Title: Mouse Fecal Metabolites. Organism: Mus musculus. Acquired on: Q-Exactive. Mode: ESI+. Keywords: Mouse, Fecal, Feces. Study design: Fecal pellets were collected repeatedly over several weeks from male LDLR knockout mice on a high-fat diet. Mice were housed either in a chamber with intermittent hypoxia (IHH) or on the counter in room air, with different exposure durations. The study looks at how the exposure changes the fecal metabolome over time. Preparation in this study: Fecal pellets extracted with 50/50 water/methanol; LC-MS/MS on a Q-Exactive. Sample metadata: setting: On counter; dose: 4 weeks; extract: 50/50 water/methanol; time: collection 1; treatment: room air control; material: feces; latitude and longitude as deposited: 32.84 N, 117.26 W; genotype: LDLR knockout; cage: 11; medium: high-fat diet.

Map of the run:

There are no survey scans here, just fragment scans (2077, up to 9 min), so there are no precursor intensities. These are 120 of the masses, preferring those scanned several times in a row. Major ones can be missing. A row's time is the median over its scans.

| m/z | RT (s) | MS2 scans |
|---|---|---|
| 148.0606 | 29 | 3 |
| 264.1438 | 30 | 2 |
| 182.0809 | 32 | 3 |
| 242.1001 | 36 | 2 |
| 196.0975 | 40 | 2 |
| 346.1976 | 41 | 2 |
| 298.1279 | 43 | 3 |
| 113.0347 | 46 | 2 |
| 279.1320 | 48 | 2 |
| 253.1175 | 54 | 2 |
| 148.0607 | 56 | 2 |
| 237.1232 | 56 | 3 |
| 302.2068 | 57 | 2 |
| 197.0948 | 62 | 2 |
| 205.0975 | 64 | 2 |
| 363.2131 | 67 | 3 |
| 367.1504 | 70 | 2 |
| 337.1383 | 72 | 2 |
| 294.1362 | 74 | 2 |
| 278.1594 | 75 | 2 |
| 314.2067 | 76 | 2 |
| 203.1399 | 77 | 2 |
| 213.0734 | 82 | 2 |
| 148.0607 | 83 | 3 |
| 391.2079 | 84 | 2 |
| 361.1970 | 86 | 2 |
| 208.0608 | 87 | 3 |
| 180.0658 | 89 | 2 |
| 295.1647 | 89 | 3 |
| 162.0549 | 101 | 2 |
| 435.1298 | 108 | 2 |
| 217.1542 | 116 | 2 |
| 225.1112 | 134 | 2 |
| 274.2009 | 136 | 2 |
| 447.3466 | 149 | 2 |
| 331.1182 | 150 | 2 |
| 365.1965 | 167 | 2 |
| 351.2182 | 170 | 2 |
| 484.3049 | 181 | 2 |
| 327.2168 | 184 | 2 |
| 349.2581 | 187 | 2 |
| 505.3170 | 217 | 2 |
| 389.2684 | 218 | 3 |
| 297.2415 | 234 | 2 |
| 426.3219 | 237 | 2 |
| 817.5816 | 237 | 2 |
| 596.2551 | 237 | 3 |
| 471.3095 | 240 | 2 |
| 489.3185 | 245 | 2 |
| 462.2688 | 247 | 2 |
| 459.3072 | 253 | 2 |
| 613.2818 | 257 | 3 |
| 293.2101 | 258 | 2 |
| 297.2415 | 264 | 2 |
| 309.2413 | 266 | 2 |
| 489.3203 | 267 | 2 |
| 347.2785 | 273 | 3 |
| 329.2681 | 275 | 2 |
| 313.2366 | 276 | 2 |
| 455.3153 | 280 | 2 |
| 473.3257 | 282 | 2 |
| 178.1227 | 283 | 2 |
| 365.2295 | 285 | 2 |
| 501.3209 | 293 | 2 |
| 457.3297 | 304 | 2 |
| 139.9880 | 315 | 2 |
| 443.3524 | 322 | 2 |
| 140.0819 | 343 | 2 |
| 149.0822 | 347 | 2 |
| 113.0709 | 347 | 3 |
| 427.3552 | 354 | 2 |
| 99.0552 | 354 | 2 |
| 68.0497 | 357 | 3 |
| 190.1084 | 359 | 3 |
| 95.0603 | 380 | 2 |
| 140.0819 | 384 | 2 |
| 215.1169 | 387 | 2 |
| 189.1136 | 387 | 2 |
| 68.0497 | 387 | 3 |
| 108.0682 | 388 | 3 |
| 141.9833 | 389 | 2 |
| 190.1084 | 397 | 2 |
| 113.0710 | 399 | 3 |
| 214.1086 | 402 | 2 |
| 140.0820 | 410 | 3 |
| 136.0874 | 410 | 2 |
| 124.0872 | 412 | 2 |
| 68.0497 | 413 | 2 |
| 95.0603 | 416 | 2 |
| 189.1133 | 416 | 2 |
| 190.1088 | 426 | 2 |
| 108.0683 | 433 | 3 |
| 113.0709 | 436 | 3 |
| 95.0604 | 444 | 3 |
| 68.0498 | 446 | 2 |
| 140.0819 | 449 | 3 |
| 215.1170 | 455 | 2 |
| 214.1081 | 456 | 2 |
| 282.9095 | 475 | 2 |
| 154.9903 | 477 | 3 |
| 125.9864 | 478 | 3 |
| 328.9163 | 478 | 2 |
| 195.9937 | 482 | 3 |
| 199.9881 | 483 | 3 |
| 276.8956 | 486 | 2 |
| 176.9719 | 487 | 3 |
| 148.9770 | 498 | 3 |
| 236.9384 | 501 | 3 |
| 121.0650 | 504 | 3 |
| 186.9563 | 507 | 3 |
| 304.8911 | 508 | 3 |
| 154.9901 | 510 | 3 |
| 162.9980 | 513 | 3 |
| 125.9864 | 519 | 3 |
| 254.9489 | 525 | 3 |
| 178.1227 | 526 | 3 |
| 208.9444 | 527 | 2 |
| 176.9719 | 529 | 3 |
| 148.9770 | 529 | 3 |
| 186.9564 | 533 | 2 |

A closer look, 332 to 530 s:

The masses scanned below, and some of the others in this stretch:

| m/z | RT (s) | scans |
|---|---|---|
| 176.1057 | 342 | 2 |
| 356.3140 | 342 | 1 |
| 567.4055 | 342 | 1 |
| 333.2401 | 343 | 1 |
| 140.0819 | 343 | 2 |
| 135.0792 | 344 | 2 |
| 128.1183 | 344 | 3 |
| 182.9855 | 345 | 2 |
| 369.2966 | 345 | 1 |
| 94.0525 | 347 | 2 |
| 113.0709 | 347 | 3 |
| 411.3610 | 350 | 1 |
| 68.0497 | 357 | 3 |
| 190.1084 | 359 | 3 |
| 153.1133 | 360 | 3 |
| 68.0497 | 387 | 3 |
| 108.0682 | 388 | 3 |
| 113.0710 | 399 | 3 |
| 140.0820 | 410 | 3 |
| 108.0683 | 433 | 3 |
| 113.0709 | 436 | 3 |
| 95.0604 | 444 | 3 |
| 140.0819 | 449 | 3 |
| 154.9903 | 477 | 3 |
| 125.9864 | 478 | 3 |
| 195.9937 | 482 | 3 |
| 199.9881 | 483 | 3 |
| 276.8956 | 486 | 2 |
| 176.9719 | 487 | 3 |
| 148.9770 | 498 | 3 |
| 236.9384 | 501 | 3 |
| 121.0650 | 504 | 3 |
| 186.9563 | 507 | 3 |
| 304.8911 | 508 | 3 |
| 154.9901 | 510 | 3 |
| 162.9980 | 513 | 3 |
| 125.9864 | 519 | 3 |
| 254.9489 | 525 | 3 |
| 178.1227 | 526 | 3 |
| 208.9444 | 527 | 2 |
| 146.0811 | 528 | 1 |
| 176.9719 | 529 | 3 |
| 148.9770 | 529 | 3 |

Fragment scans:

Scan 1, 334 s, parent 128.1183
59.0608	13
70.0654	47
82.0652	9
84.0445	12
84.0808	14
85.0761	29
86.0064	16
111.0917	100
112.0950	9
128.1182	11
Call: Ion formula C6H14N3+; adduct and structure open.
Structure candidates for C6H13N3 [M+H]+, most likely first: 2-(2-methyl-4,5-dihydroimidazol-1-yl)ethanamine, CC1=NCCN1CCN: 10%; other: 90%
Fragment ions: m/z 59.0608 C2H7N2+ (loss of C4H7N); m/z 70.0654 C4H8N+ (loss of C2H6N2); m/z 82.0652 C5H8N+ (loss of CH6N2); m/z 84.0808 C5H10N+ (loss of CH4N2); m/z 85.0761 C4H9N2+ (loss of C2H5N); m/z 111.0917 C6H11N2+ (loss of NH3); m/z 128.1182 precursor

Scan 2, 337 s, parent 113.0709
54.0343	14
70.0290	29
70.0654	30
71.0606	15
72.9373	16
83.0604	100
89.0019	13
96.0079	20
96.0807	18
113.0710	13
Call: Likely formula C5H8N2O ([M+H]+, ion C5H9N2O+).
Fragment ions: m/z 54.0343 C3H4N+ (loss of C2H5NO); m/z 70.0290 C3H4NO+ (loss of C2H5N); m/z 70.0654 C4H8N+ (loss of HNCO); m/z 71.0606 C3H7N2+ (loss of C2H2O); m/z 83.0604 C4H7N2+ (loss of CH2O); m/z 113.0710 precursor

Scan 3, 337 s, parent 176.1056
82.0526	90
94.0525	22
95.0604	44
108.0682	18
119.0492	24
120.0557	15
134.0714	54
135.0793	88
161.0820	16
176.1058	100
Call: Best ion formula, uncertain: C11H14NO+. This scan alone may not settle the call.
Fragment ions: m/z 119.0492 C8H7O+ (loss of C3H7N); m/z 135.0793 C9H11O+ (loss of C2H3N); m/z 176.1058 precursor

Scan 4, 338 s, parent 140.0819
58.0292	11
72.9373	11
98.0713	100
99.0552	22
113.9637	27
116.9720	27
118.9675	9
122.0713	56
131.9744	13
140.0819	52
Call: Likely formula C6H9N3O ([M+H]+, ion C6H10N3O+).
Fragment ions: m/z 58.0292 C2H4NO+ (loss of C4H6N2); m/z 98.0713 C4H8N3+ (loss of C2H2O); m/z 99.0552 C4H7N2O+ (loss of C2H3N); m/z 122.0713 C6H8N3+ (loss of H2O); m/z 140.0819 precursor

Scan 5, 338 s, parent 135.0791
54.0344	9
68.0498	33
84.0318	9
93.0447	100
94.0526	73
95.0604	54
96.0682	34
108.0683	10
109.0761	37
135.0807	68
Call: Best ion formula, uncertain: C9H11O+. This scan alone may not settle the call. Some main peaks are unassigned, so the spectrum may be mixed.

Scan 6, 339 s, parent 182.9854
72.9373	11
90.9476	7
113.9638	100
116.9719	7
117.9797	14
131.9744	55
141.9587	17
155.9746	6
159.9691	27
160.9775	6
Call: Reads as inorganic or metal-containing ion.

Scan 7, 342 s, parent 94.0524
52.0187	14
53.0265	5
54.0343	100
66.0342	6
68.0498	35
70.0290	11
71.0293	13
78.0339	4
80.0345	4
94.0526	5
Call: Low-mass fragments fit 66.0342 C4H4N+, 54.0343 C3H4N+, 52.0187 C3H2N+.

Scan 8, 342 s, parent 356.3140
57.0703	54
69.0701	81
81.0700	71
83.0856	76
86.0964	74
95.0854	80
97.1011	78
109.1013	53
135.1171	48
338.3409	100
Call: Likely formula C21H41NO3 ([M+H]+, ion C21H42NO3+).
Fragment ions: m/z 57.0703 C4H9+; m/z 69.0701 C5H9+; m/z 81.0700 C6H9+; m/z 83.0856 C6H11+; m/z 86.0964 C5H12N+; m/z 95.0854 C7H11+; m/z 97.1011 C7H13+; m/z 109.1013 C8H13+; m/z 135.1171 C10H15+

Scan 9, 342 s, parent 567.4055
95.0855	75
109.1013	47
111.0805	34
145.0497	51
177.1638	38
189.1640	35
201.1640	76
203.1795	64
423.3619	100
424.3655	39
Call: Ion formula C36H55O5+; adduct and structure open. Class: Prenol lipids.
Fragment ions: m/z 95.0855 C7H11+; m/z 109.1013 C8H13+; m/z 111.0805 C7H11O+; m/z 145.0497 C6H9O4+; m/z 177.1638 C13H21+; m/z 189.1640 C14H21+; m/z 201.1640 C15H21+; m/z 203.1795 C15H23+; m/z 423.3619 C30H47O+ (loss of C6H8O4)

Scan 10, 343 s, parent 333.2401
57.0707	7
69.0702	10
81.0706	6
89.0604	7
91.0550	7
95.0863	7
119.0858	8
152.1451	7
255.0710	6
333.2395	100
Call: Likely formula C19H34O3 ([M+Na]+, ion C19H34NaO3+). This scan alone may not settle the call.
Fragment ions: m/z 57.0707 C4H9+; m/z 69.0702 C5H9+; m/z 81.0706 C6H9+; m/z 91.0550 C7H7+; m/z 95.0863 C7H11+; m/z 119.0858 C9H11+; m/z 333.2395 precursor

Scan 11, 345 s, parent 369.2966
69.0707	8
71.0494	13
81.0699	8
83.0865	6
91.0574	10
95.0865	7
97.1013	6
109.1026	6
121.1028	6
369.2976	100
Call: Low-mass fragments fit 109.1026 C8H13+, 97.1013 C7H13+, 95.0865 C7H11+, 83.0865 C6H11+, 81.0699 C6H9+, 69.0707 C5H9+.

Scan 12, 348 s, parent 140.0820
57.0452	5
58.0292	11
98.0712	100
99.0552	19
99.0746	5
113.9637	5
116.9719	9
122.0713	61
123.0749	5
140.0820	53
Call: Likely formula C6H9N3O ([M+H]+, ion C6H10N3O+).
Fragment ions: m/z 57.0452 C2H5N2+ (loss of C4H5NO); m/z 58.0292 C2H4NO+ (loss of C4H6N2); m/z 98.0712 C4H8N3+ (loss of C2H2O); m/z 99.0552 C4H7N2O+ (loss of C2H3N); m/z 122.0713 C6H8N3+ (loss of H2O); m/z 140.0820 precursor

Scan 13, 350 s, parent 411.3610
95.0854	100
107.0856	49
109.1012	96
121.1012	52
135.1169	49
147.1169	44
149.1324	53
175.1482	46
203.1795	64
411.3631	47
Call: Ion formula C29H47O+; adduct and structure open.
Fragment ions: m/z 95.0854 C7H11+; m/z 107.0856 C8H11+; m/z 109.1012 C8H13+; m/z 121.1012 C9H13+; m/z 135.1169 C10H15+; m/z 147.1169 C11H15+; m/z 149.1324 C11H17+; m/z 175.1482 C13H19+; m/z 203.1795 C15H23+; m/z 411.3631 precursor

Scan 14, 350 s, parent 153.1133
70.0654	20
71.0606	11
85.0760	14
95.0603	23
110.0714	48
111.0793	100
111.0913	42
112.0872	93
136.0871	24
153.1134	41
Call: Ion formula C7H13N4+; adduct and structure open.
Fragment ions: m/z 70.0654 C4H8N+ (loss of C3H5N3); m/z 71.0606 C3H7N2+ (loss of C4H6N2); m/z 85.0760 C4H9N2+ (loss of C3H4N2); m/z 95.0603 C5H7N2+ (loss of C2H6N2); m/z 110.0714 C5H8N3+ (loss of C2H5N); m/z 111.0913 C6H11N2+ (loss of CH2N2); m/z 112.0872 C5H10N3+ (loss of C2H3N); m/z 136.0871 C7H10N3+ (loss of NH3); m/z 153.1134 precursor

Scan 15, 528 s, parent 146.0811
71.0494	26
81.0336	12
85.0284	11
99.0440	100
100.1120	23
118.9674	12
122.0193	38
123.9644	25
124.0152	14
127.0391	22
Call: Ion formula C6H12NO3+; adduct and structure open.
Fragment ions: m/z 71.0494 C4H7O+ (loss of C2H5NO2); m/z 81.0336 C5H5O+; m/z 85.0284 C4H5O2+ (loss of C2H7NO); m/z 99.0440 C5H7O2+ (loss of CH5NO)

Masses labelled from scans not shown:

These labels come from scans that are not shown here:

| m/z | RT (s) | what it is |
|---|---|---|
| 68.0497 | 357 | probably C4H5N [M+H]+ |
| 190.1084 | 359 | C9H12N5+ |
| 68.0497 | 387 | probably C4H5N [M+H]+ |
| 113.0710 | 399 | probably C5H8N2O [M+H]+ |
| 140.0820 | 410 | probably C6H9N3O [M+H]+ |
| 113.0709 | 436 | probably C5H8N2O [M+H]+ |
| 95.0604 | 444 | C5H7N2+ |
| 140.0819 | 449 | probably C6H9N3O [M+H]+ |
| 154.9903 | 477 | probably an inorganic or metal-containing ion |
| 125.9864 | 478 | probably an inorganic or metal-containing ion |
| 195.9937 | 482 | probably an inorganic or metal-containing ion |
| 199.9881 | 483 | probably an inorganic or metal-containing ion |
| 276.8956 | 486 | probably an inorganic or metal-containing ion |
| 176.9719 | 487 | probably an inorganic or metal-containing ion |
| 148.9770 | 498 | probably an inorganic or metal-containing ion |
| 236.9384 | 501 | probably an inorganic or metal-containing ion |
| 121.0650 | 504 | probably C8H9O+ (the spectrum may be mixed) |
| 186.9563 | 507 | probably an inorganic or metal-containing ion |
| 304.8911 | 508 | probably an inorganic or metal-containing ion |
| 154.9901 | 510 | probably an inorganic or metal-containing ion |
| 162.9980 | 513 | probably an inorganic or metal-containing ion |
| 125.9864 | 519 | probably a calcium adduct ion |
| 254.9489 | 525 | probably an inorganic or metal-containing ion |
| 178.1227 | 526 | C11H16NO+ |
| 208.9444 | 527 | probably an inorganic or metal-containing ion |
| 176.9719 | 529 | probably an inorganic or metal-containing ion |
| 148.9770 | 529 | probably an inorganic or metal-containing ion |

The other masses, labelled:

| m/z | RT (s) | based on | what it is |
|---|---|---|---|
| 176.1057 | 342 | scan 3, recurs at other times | tentatively C11H14NO+ (perhaps background, or a peak's tail) |
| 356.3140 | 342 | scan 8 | probably C21H41NO3 [M+H]+ |
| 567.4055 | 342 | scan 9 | C36H55O5+ |
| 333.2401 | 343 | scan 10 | probably C19H34O3 [M+Na]+ |
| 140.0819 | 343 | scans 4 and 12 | probably C6H9N3O [M+H]+ |
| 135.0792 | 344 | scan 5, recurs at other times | tentatively C9H11O+ (the spectrum may be mixed) (perhaps background, or a peak's tail) |
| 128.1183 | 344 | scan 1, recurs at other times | C6H14N3+ (perhaps background, or a peak's tail) |
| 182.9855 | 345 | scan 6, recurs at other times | probably an inorganic or metal-containing ion (perhaps background, or a peak's tail) |
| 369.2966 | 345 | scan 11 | unlabelled |
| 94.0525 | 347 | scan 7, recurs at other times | unlabelled (perhaps background, or a peak's tail) |
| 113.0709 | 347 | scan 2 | probably C5H8N2O [M+H]+ |
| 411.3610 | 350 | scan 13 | C29H47O+ |
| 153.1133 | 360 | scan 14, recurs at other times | C7H13N4+ (perhaps background, or a peak's tail) |
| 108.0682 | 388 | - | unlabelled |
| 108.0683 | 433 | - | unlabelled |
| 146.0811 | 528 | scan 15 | C6H12NO3+ |